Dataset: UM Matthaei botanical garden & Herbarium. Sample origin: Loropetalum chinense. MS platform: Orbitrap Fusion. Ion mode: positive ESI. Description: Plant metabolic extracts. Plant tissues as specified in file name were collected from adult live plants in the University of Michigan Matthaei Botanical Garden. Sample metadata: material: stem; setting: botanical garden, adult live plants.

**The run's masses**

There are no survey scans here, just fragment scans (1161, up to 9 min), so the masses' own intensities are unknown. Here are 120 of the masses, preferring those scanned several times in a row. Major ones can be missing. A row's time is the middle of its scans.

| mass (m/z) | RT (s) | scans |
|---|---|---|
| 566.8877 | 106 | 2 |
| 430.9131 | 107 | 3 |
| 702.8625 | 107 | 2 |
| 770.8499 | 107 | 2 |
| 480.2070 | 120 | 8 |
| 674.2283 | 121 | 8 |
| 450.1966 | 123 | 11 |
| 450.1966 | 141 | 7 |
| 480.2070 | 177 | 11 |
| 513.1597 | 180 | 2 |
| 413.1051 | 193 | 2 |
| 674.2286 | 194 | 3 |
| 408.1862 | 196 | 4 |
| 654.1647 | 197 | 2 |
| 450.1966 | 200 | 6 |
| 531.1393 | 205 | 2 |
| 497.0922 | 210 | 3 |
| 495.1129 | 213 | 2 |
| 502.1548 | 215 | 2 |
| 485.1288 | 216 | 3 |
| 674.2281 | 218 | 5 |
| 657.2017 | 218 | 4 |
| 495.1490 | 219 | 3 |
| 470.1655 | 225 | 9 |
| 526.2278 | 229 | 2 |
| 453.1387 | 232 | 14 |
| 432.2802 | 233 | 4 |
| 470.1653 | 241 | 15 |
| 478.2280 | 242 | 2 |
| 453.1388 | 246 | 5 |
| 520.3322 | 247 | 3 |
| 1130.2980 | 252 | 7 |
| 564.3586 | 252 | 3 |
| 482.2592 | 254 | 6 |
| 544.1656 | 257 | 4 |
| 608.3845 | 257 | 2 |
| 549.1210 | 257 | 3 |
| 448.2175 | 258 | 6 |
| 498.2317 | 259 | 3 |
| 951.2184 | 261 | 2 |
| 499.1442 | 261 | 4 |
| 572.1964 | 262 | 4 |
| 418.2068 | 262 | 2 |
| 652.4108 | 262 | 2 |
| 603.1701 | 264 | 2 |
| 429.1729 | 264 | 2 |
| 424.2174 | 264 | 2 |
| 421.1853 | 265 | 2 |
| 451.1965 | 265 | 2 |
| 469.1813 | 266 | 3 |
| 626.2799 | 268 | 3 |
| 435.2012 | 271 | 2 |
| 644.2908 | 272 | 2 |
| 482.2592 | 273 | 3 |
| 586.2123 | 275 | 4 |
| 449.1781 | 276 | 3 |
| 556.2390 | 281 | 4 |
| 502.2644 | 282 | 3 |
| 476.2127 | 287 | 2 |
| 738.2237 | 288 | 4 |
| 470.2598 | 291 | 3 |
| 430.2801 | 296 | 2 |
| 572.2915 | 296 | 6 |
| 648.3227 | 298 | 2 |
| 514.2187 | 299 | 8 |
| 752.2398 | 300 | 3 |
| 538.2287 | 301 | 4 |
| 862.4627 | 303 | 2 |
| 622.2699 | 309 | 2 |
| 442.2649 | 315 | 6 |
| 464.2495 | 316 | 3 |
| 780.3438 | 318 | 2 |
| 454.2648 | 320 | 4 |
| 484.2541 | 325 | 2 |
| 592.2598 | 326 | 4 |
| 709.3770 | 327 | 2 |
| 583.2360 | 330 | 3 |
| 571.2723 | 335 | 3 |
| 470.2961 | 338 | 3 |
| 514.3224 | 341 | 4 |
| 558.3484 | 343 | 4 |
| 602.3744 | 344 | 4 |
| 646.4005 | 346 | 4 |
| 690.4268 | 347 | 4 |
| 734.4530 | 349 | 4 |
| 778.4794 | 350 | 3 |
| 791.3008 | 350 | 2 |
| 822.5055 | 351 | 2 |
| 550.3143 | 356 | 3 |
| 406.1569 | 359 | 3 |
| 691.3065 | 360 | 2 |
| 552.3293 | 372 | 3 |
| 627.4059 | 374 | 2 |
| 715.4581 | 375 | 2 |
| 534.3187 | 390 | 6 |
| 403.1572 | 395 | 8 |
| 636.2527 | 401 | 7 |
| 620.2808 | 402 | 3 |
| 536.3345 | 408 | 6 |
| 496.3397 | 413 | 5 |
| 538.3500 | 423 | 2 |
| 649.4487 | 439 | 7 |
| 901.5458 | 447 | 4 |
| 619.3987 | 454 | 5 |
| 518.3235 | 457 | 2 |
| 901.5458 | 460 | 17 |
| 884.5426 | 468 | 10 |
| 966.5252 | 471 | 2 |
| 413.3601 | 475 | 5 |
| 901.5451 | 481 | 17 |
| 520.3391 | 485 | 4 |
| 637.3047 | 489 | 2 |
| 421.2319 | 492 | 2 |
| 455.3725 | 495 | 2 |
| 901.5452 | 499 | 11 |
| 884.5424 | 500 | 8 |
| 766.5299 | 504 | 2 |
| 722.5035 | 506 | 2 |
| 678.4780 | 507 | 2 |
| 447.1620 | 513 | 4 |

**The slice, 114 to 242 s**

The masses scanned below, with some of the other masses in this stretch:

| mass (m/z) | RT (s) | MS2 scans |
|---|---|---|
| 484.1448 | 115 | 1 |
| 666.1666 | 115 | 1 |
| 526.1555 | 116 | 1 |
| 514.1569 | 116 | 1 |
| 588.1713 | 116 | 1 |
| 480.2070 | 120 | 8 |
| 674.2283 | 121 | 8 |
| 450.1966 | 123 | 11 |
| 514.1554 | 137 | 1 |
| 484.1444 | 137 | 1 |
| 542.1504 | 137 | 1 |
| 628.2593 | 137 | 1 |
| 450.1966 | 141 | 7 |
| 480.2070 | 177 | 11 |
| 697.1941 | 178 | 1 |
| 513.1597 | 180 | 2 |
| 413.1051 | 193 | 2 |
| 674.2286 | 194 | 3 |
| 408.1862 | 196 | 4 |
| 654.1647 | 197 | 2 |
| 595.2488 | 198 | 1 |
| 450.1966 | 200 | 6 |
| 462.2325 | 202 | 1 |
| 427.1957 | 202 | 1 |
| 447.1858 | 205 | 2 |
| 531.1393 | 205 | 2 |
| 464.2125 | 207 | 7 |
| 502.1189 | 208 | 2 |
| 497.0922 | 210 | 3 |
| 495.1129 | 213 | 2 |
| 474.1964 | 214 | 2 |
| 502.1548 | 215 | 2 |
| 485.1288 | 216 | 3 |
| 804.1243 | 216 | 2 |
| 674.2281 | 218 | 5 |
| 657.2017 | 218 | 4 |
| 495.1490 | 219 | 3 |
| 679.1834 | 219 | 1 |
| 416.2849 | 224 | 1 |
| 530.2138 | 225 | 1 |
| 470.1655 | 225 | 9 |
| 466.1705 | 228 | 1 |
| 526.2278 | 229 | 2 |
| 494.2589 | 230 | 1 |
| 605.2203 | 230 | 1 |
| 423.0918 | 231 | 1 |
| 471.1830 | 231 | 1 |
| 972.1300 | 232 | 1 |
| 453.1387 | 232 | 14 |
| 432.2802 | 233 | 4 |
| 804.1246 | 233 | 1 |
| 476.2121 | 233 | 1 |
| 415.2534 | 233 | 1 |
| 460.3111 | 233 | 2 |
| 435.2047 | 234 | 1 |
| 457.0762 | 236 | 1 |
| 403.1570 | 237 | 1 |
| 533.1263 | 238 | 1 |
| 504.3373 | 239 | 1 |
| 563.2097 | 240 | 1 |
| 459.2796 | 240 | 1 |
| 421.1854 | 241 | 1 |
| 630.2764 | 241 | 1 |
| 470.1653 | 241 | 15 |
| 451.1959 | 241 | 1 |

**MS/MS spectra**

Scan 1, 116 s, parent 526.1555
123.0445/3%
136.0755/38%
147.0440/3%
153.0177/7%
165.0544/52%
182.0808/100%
The ion is best explained as C23H28NO13+.
Peaks:
182.0808: C9H12NO3+
165.0544: C9H9O3+
153.0177: C7H5O4+

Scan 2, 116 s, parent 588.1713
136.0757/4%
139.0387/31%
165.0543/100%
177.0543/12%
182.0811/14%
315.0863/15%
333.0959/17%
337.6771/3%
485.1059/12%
Composition C28H30NO13+; not identified further. Confidence 0.95.
Peaks:
333.0959: C17H17O7+
315.0863: C17H15O6+
182.0811: C9H12NO3+
177.0543: C10H9O3+
165.0543: C9H9O3+
139.0387: C7H7O3+

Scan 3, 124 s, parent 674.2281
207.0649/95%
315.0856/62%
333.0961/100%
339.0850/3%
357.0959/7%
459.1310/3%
C29H40NO17+; most likely C29H36O17 as [M+NH4]+. No structure assigned. Confidence 0.99.
Structure candidates for C29H36O17 [M+NH4]+, most likely first:
11% COc1cc(C2Oc3cc(O)cc(OC4OC(CO)C(O)C(O)C4O)c3C=C2OC2OC(CO)C(O)C(O)C2O)cc(OC)c1O
4% COc1cc(C2Oc3cc(OC4OC(CO)C(O)C(O)C4O)cc(O)c3C=C2OC2OC(CO)C(O)C(O)C2O)cc(OC)c1O
85% other
Peaks:
357.0959: C19H17O7+
333.0961: C17H17O7+
315.0856: C17H15O6+
207.0649: C11H11O4+

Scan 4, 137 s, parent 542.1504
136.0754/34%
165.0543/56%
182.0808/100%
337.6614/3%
Level 4: C23H28NO14+.
Peaks:
182.0808: C9H12NO3+
165.0543: C9H9O3+

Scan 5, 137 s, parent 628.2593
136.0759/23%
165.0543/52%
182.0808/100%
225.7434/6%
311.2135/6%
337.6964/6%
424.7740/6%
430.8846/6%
Formula candidates: C29H42NO14+ 0.72. The first would be C29H38O14 as [M+NH4]+. Assuming C29H42NO14+: fragment formulas: 182.0808 C9H12NO3+, 165.0543 C9H9O3+.

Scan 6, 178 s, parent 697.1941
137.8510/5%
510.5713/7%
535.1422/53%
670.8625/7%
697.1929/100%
Ion formula probably C29H38NaO18+. Confidence 0.86.
Peaks:
697.1929: C29H38NaO18+ precursor
535.1422: C23H28NaO13+

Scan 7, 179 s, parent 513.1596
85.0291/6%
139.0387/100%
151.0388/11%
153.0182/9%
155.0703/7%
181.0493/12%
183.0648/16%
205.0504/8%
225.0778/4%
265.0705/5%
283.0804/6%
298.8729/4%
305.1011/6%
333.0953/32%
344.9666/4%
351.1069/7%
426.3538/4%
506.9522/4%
C23H29O13+; most likely C23H28O13 as [M+H]+. No structure assigned. Confidence 0.98. Class: Flavonoids.
Peaks:
351.1069: C17H19O8+
305.1011: C16H17O6+
283.0804: C13H15O7+
265.0705: C13H13O6+
205.0504: C11H9O4+
183.0648: C9H11O4+
181.0493: C9H9O4+
155.0703: C8H11O3+
153.0182: C7H5O4+
151.0388: C8H7O3+
139.0387: C7H7O3+
85.0291: C4H5O2+

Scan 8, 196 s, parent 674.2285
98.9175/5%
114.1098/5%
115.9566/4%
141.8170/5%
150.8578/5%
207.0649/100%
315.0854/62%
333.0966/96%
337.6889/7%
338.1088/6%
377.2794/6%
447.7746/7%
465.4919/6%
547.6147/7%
C29H40NO17+; most likely C29H36O17 as [M+NH4]+. No structure assigned. Confidence 0.97.
Structure candidates for C29H36O17 [M+NH4]+, most likely first:
11% COc1cc(C2Oc3cc(O)cc(OC4OC(CO)C(O)C(O)C4O)c3C=C2OC2OC(CO)C(O)C(O)C2O)cc(OC)c1O
4% COc1cc(C2Oc3cc(OC4OC(CO)C(O)C(O)C4O)cc(O)c3C=C2OC2OC(CO)C(O)C(O)C2O)cc(OC)c1O
85% other
Peaks:
338.1088: C12H20NO10+
333.0966: C17H17O7+
315.0854: C17H15O6+
207.0649: C11H11O4+

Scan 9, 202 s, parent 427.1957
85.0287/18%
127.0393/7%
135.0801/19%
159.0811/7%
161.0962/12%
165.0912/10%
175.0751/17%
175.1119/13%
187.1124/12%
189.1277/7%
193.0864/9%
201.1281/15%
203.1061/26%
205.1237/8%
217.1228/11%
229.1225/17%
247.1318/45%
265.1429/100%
C21H31O9+; most likely C21H30O9 as [M+H]+. No structure assigned. Confidence 0.94.
Peaks:
265.1429: C15H21O4+
229.1225: C15H17O2+
217.1228: C14H17O2+
203.1061: C13H15O2+
201.1281: C14H17O+
193.0864: C11H13O3+
189.1277: C13H17O+
187.1124: C13H15O+
175.1119: C12H15O+
175.0751: C11H11O2+
165.0912: C10H13O2+
161.0962: C11H13O+
159.0811: C11H11O+
135.0801: C9H11O+
127.0393: C6H7O3+
85.0287: C4H5O2+

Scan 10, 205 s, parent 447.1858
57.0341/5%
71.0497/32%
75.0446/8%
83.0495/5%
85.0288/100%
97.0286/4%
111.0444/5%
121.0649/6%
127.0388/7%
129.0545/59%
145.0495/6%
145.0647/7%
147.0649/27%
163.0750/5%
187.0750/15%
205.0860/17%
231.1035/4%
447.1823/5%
C20H31O11+; most likely C20H30O11 as [M+H]+. No structure assigned. Confidence 1.00.
Peaks:
447.1823: C20H31O11+ precursor
205.0860: C12H13O3+
187.0750: C12H11O2+
163.0750: C10H11O2+
147.0649: C6H11O4+
145.0647: C10H9O+
145.0495: C6H9O4+
129.0545: C6H9O3+
127.0388: C6H7O3+
121.0649: C8H9O+
111.0444: C6H7O2+
85.0288: C4H5O2+
83.0495: C5H7O+
75.0446: C3H7O2+
71.0497: C4H7O+
57.0341: C3H5O+

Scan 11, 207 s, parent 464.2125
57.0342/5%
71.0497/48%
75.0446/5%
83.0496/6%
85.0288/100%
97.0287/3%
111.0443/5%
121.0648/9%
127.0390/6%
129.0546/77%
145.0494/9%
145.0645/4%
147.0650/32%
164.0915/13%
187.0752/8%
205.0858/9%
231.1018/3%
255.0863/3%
C20H34NO11+; most likely C20H30O11 as [M+NH4]+. No structure assigned. Confidence 1.00.
Structure candidates for C20H30O11 [M+NH4]+, most likely first:
8% crosatoside B, CC1OC(OC2C(OCCc3ccc(O)cc3)OC(CO)C(O)C2O)C(O)C(O)C1O
7% CC1OC(OCC2OC(Oc3ccc(CCO)cc3)C(O)C(O)C2O)C(O)C(O)C1O
5% CC1OC(OCC2OC(OCCc3ccc(O)cc3)C(O)C(O)C2O)C(O)C(O)C1O
80% other
Peaks:
205.0858: C12H13O3+
187.0752: C12H11O2+
164.0915: C6H14NO4+
147.0650: C6H11O4+
145.0494: C6H9O4+
129.0546: C6H9O3+
127.0390: C6H7O3+
121.0648: C8H9O+
111.0443: C6H7O2+
85.0288: C4H5O2+
83.0496: C5H7O+
75.0446: C3H7O2+
71.0497: C4H7O+
57.0342: C3H5O+

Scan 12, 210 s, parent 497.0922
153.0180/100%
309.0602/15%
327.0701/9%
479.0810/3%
Likely 3,4-di-O-galloylquinic acid, O=C(OC1CC(O)(C(=O)O)CC(O)C1OC(=O)c1cc(O)c(O)c(O)c1)c1cc(O)c(O)c(O)c1 or a close isomer (C21H20O14, [M+H]+). Confidence 0.89.
Structure candidates for C21H20O14 [M+H]+, most likely first:
16% 3,4-di-O-galloylquinic acid, O=C(OC1CC(O)(C(=O)O)CC(O)C1OC(=O)c1cc(O)c(O)c(O)c1)c1cc(O)c(O)c(O)c1
5% O=C(OC1CC(O)(C(=O)O)CC(OC(=O)c2cc(O)c(O)c(O)c2)C1O)c1cc(O)c(O)c(O)c1
79% other
Peaks:
327.0701: C14H15O9+
309.0602: C14H13O8+
153.0180: C7H5O4+

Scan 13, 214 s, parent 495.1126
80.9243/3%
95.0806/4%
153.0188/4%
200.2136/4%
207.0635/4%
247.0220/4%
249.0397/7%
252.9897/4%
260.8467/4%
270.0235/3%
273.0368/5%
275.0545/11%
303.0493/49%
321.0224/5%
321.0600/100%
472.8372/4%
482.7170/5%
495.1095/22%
Ion formula probably C22H23O13+. Confidence 0.78.
Peaks:
495.1095: C22H23O13+ precursor
321.0600: C15H13O8+
303.0493: C15H11O7+
275.0545: C14H11O6+
249.0397: C12H9O6+
153.0188: C7H5O4+

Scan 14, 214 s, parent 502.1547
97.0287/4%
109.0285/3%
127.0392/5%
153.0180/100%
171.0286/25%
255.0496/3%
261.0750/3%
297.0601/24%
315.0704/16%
C21H28NO13+; most likely C21H24O13 as [M+NH4]+. No structure assigned. Confidence 1.00.
Structure candidates for C21H24O13 [M+NH4]+, most likely first:
8% COc1cc(OC2OC(COC(=O)c3cc(O)c(O)c(O)c3)C(O)C(O)C2O)cc(O)c1OC
3% COc1cc(OC2OC(COC(=O)c3cc(O)c(O)c(O)c3)C(O)C(O)C2O)cc(OC)c1O
89% other
Peaks:
315.0704: C13H15O9+
297.0601: C13H13O8+
171.0286: C7H7O5+
153.0180: C7H5O4+
127.0392: C6H7O3+
97.0287: C5H5O2+

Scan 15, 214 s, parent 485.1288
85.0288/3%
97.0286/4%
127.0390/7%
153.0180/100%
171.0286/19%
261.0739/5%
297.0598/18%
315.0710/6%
Comes out with scan 14, and together they fit one molecule, C21H24O13, as [M+NH4]+ there and [M+H]+ here. Tentatively COc1cc(O)cc(OC)c1OC1OC(COC(=O)c2cc(O)c(O)c(O)c2)C(O)C(O)C1O or a related isomer (C21H24O13, [M+H]+). Confidence 0.53.
Peaks:
315.0710: C13H15O9+
297.0598: C13H13O8+
171.0286: C7H7O5+
153.0180: C7H5O4+
127.0390: C6H7O3+
97.0286: C5H5O2+

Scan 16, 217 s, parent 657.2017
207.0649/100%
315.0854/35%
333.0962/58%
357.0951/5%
C29H37O17+; most likely C29H36O17 as [M+H]+. No structure assigned. Confidence 0.99.
Peaks:
333.0962: C17H17O7+
315.0854: C17H15O6+
207.0649: C11H11O4+

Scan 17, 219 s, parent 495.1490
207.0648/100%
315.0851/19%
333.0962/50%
C23H27O12+; most likely C23H26O12 as [M+H]+. No structure assigned. Confidence 0.90.
Structure candidates for C23H26O12 [M+H]+, most likely first:
7% COc1cc(C2CC(=O)c3c(O)cc(OC4OC(CO)C(O)C(O)C4O)cc3O2)cc(OC)c1O
6% Peruvianoside II, COc1cc(C2CC(=O)c3c(cc(O)cc3OC3OC(CO)C(O)C(O)C3O)O2)cc(OC)c1O
87% other
Peaks:
333.0962: C17H17O7+
207.0648: C11H11O4+

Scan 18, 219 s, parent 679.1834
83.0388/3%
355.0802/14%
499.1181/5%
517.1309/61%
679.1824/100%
Elutes with scan 16, and the two masses fit one molecule, C29H36O17, as [M+H]+ there and [M+Na]+ here. That would make the ion C29H36NaO17+.
Structure candidates for C29H36O17 [M+Na]+, most likely first:
8% COc1cc(C2Oc3cc(O)cc(OC4OC(CO)C(O)C(O)C4O)c3C=C2OC2OC(CO)C(O)C(O)C2O)cc(OC)c1O
4% COc1cc(C2=C(OC3OC(CO)C(O)C(O)C3O)C=C3C(OC4OC(CO)C(O)C(O)C4O)=CC(O)=CC3O2)cc(OC)c1O
3% COc1cc(C2=C(OC3OC(CO)C(O)C(O)C3O)C=C3C(=CC(O)C=C3OC3OC(CO)C(O)C(O)C3O)O2)cc(OC)c1O
85% other
Peaks:
679.1824: C29H36NaO17+ precursor
517.1309: C23H26NaO12+
355.0802: C19H15O7+

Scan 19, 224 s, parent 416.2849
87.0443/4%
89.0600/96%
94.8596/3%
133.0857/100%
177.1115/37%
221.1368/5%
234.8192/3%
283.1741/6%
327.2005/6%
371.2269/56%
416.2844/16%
C18H42NO9+; most likely C18H38O9 as [M+NH4]+. No structure assigned. Confidence 0.84.
Structure candidates for C18H38O9 [M+NH4]+, most likely first:
41% 3,6,9,12,15,18,21,24-octaoxahexacosan-1-ol, CCOCCOCCOCCOCCOCCOCCOCCOCCO
59% other
Peaks:
416.2844: C18H42NO9+ precursor
371.2269: C16H35O9+
327.2005: C14H31O8+
177.1115: C8H17O4+
133.0857: C6H13O3+
89.0600: C4H9O2+
87.0443: C4H7O2+

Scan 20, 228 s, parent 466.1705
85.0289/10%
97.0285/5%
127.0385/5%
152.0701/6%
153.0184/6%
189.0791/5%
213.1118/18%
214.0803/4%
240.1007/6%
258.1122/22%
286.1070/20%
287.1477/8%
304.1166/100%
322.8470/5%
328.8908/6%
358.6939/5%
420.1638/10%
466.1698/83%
Composition C22H28NO10+; not identified further.

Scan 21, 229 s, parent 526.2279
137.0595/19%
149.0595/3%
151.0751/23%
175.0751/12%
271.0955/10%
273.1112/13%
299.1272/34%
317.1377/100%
Tentatively 4,7'-Epoxy-3'-methoxy-4',5,9,9'-lignanetetrol 9'-glucoside, COc1cc(C2Oc3c(O)cc(CCCO)cc3C2COC2OC(CO)C(O)C(O)C2O)ccc1O or a related isomer (C25H32O11, [M+NH4]+). Confidence 0.52. Class: 2-arylbenzofuran flavonoids.
Structure candidates for C25H32O11 [M+NH4]+, most likely first:
28% 4,7'-Epoxy-3'-methoxy-4',5,9,9'-lignanetetrol 9'-glucoside, COc1cc(C2Oc3c(O)cc(CCCO)cc3C2COC2OC(CO)C(O)C(O)C2O)ccc1O
4% Massonianoside D, COc1cc(C2Oc3c(O)cc(CCCO)cc3C2CO)ccc1OC1OC(CO)C(O)C(O)C1O
68% other
Peaks:
317.1377: C18H21O5+
299.1272: C18H19O4+
175.0751: C11H11O2+
151.0751: C9H11O2+
137.0595: C8H9O2+

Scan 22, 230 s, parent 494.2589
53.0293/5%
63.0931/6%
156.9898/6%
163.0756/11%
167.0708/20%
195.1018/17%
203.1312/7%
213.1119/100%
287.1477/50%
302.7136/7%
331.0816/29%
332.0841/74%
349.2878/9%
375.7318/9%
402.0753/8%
Composition C22H40NO11+; not identified further. A better scan would help confirm this.

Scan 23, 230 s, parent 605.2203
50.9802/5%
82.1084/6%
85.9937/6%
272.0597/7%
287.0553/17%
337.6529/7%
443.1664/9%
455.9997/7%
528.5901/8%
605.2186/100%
Ion formula probably C28H38NaO13+.

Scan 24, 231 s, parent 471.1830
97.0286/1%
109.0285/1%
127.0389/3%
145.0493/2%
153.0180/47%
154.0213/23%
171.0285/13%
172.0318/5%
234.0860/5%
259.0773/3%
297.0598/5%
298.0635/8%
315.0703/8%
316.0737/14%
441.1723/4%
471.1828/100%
Ion formula probably C20H32NaO11+. Another ion of the same compound would help confirm this. Confidence 0.79.
Peaks:
471.1828: C20H32NaO11+ precursor
441.1723: C19H30NaO10+
315.0703: C13H15O9+
234.0860: C11H15NaO4+•
171.0285: C7H7O5+
153.0180: C7H5O4+
127.0389: C6H7O3+

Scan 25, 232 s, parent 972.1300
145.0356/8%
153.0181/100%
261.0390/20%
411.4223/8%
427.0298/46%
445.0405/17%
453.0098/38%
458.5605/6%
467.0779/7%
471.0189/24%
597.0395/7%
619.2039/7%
Tentatively O=C(OC1OC2COC(=O)c3cc(O)c(O)c(O)c3-c3c(cc(Oc4c(C(=O)O)cc(O)c(O)c4O)c(O)c3O)C(=O)OC2C(OC(=O)c2cc(O)c(O)c(O)c2)C1O)c1cc(O)c(O)c(O)c1 or a related isomer (C41H30O27, [M+NH4]+). Confidence 0.52.
Peaks:
471.0189: C21H11O13+
445.0405: C20H13O12+
427.0298: C20H11O11+
261.0390: C13H9O6+
153.0181: C7H5O4+

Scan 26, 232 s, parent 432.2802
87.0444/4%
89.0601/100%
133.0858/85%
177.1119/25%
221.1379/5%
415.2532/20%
[M+NH4]+ of C18H38O10, probably Nonaethylene glycol, OCCOCCOCCOCCOCCOCCOCCOCCOCCO. Confidence 0.88.
Structure candidates for C18H38O10 [M+NH4]+, most likely first:
88% Nonaethylene glycol, OCCOCCOCCOCCOCCOCCOCCOCCOCCO
12% other
Peaks:
415.2532: C18H39O10+
221.1379: C10H21O5+ (piece *CCOCCOCCOCCOCCO)
177.1119: C8H17O4+ (piece *CCOCCOCCOCCO)
133.0858: C6H13O3+ (piece *CCOCCOCCO)
89.0601: C4H9O2+ (piece *CCOCCO)
87.0444: C4H7O2+

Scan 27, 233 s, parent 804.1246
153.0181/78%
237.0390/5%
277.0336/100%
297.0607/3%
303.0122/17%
Tentatively O=C(OC1OC2COC(=O)c3cc(O)c(O)c(O)c3-c3c(cc(O)c(O)c3O)C(=O)OC(C2O)C1OC(=O)c1cc(O)c(O)c(O)c1)c1cc(O)c(O)c(O)c1 or a related isomer (C34H26O22, [M+NH4]+). Confidence 0.52.
Peaks:
277.0336: C13H9O7+
237.0390: C11H9O6+
153.0181: C7H5O4+

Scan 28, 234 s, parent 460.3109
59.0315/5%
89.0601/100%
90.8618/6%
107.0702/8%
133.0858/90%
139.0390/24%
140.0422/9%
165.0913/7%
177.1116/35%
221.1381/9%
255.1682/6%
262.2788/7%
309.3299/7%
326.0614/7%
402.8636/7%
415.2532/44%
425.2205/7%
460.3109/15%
[M+NH4]+ of C20H42O10; best candidate, uncertain: PEG-10EO, CCOCCOCCOCCOCCOCCOCCOCCOCCOCCO. Confidence 0.51.
Structure candidates for C20H42O10 [M+NH4]+, most likely first:
51% PEG-10EO, CCOCCOCCOCCOCCOCCOCCOCCOCCOCCO
49% other
Peaks:
460.3109: C20H46NO10+ precursor
415.2532: C18H39O10+
221.1381: C10H21O5+
177.1116: C8H17O4+
165.0913: C10H13O2+
139.0390: C7H7O3+
133.0858: C6H13O3+
107.0702: C4H11O3+
89.0601: C4H9O2+

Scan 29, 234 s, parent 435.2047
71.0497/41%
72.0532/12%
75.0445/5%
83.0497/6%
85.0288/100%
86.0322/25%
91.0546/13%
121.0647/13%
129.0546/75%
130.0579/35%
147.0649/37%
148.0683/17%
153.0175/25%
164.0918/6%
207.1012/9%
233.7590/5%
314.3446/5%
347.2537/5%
Ion formula probably C19H32NO10+. The selected precursor is its M+1 isotope peak. Confidence 0.50.

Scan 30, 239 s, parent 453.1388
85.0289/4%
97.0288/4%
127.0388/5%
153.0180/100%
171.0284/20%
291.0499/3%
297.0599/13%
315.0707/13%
C21H25O11+; most likely C21H24O11 as [M+H]+. No structure assigned. Confidence 1.00.
Structure candidates for C21H24O11 [M+H]+, most likely first:
10% O=C(OCC1OC(Oc2ccc(CCO)cc2)C(O)C(O)C1O)c1cc(O)c(O)c(O)c1
8% 6'-O-Galloylsalidroside, O=C(OCC1OC(OCCc2ccc(O)cc2)C(O)C(O)C1O)c1cc(O)c(O)c(O)c1
82% other
Peaks:
315.0707: C13H15O9+
297.0599: C13H13O8+
171.0284: C7H7O5+
153.0180: C7H5O4+
127.0388: C6H7O3+

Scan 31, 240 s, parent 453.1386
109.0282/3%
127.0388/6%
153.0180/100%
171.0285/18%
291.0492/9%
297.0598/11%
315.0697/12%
C21H25O11+; most likely C21H24O11 as [M+H]+. No structure assigned. Confidence 1.00.
Structure candidates for C21H24O11 [M+H]+, most likely first:
10% O=C(OCC1OC(Oc2ccc(CCO)cc2)C(O)C(O)C1O)c1cc(O)c(O)c(O)c1
8% 6'-O-Galloylsalidroside, O=C(OCC1OC(OCCc2ccc(O)cc2)C(O)C(O)C1O)c1cc(O)c(O)c(O)c1
82% other
Peaks:
297.0598: C13H13O8+
291.0492: C14H11O7+
171.0285: C7H7O5+
153.0180: C7H5O4+
127.0388: C6H7O3+

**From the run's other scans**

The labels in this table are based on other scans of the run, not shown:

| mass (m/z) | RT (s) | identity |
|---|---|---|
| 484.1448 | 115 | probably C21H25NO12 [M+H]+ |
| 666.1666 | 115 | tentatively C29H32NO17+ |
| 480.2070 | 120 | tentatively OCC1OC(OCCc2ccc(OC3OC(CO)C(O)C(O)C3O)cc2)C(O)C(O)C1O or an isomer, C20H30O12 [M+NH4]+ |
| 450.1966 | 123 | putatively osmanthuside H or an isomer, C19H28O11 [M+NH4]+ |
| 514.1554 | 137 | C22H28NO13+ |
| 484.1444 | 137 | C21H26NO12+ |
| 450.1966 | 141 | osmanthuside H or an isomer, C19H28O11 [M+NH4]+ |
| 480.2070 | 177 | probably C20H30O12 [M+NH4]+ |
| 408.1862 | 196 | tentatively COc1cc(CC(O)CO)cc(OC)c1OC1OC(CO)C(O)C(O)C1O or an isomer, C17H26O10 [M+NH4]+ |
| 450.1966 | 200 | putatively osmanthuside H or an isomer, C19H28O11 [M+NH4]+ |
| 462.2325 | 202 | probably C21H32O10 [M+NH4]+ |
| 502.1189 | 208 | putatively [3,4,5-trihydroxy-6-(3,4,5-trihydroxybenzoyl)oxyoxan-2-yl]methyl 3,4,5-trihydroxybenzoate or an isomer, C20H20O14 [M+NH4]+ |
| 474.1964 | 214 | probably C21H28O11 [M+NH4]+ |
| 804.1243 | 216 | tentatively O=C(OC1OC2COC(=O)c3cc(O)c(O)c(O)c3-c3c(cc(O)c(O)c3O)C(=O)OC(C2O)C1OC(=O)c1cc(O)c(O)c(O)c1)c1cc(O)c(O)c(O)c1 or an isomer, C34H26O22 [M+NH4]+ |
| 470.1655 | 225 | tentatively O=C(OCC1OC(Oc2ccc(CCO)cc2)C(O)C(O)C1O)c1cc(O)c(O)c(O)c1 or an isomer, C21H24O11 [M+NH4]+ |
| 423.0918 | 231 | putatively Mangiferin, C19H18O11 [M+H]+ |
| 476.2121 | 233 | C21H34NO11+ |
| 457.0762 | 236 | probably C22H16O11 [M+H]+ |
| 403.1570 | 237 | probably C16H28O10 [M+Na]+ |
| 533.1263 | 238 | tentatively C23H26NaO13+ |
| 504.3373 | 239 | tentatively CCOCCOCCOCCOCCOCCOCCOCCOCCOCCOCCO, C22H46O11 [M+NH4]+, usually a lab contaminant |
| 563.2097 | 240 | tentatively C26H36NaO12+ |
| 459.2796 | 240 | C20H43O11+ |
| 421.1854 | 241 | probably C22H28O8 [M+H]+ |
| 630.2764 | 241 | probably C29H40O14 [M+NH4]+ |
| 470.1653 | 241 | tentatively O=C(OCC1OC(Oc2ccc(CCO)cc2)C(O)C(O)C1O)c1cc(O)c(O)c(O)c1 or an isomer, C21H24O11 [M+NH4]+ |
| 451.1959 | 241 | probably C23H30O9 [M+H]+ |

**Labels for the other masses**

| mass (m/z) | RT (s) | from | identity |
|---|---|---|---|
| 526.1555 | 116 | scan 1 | C23H28NO13+ |
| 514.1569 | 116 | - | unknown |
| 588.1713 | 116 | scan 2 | C28H30NO13+ |
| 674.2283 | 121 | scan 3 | probably C29H36O17 [M+NH4]+ |
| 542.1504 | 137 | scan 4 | C23H28NO14+ |
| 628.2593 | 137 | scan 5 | unknown |
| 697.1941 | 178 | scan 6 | tentatively C29H38NaO18+ |
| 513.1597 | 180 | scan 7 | probably C23H28O13 [M+H]+ |
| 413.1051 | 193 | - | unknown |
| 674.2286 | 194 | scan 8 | probably C29H36O17 [M+NH4]+ |
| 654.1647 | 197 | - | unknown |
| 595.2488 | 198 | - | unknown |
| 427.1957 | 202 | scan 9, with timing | probably [M+H-H2O]+ of the molecule that gives 462.2325 (C21H32O10) |
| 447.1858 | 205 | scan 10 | probably C20H30O11 [M+H]+ |
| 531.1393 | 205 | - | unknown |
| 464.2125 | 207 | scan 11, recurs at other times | probably C20H30O11 [M+NH4]+ (perhaps background, or a peak's tail) |
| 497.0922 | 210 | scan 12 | likely 3,4-di-O-galloylquinic acid or an isomer, C21H20O14 [M+H]+ |
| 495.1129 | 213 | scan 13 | tentatively C22H23O13+ |
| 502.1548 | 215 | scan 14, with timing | probably [M+NH4]+ of the molecule that gives 485.1288 (C21H24O13) |
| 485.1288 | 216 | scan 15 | tentatively COc1cc(O)cc(OC)c1OC1OC(COC(=O)c2cc(O)c(O)c(O)c2)C(O)C(O)C1O or an isomer, C21H24O13 [M+H]+ |
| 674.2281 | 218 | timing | probably [M+NH4]+ of the molecule that gives 657.2017 (C29H36O17) |
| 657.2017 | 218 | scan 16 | probably C29H36O17 [M+H]+ |
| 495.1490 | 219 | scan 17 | probably C23H26O12 [M+H]+ |
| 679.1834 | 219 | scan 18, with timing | probably [M+Na]+ of the molecule that gives 657.2017 (C29H36O17) |
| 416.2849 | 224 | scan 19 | probably C18H38O9 [M+NH4]+ |
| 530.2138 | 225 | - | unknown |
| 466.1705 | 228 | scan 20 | probably C22H28NO10+ |
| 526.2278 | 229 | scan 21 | tentatively 4,7'-Epoxy-3'-methoxy-4',5,9,9'-lignanetetrol 9'-glucoside or an isomer, C25H32O11 [M+NH4]+ |
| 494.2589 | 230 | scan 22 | probably C22H40NO11+ |
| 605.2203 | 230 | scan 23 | tentatively C28H38NaO13+ |
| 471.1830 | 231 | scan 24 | tentatively C20H32NaO11+ |
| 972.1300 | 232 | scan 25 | tentatively O=C(OC1OC2COC(=O)c3cc(O)c(O)c(O)c3-c3c(cc(Oc4c(C(=O)O)cc(O)c(O)c4O)c(O)c3O)C(=O)OC2C(OC(=O)c2cc(O)c(O)c(O)c2)C1O)c1cc(O)c(O)c(O)c1 or an isomer, C41H30O27 [M+NH4]+ |
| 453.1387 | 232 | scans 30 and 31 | probably C21H24O11 [M+H]+ |
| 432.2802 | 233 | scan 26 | likely Nonaethylene glycol, C18H38O10 [M+NH4]+, usually a lab contaminant |
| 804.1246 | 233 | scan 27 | tentatively O=C(OC1OC2COC(=O)c3cc(O)c(O)c(O)c3-c3c(cc(O)c(O)c3O)C(=O)OC(C2O)C1OC(=O)c1cc(O)c(O)c(O)c1)c1cc(O)c(O)c(O)c1 or an isomer, C34H26O22 [M+NH4]+ |
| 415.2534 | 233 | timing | probably [M+H]+ of the molecule that gives 432.2802 (likely Nonaethylene glycol), usually a lab contaminant |
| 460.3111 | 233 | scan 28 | tentatively PEG-10EO, C20H42O10 [M+NH4]+, usually a lab contaminant |
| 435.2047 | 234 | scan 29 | perhaps an isotope peak of C19H32NO10+ |

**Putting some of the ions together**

- At 202 s, 2 masses probably come from one molecule, C21H32O10: 462.2325 [M+NH4]+ and 427.1957 [M+H-H2O]+.
- At 216 s, 2 masses probably come from one molecule, tentatively COc1cc(O)cc(OC)c1OC1OC(COC(=O)c2cc(O)c(O)c(O)c2)C(O)C(O)C1O or an isomer (C21H24O13): 485.1288 [M+H]+ and 502.1548 [M+NH4]+.
- At 218 s, 3 masses probably come from one molecule, C29H36O17: 657.2017 [M+H]+, 679.1834 [M+Na]+ and 674.2281 [M+NH4]+.
- At 233 s, 2 masses probably come from one molecule, likely Nonaethylene glycol (C18H38O10), usually a lab contaminant: 432.2802 [M+NH4]+ and 415.2534 [M+H]+.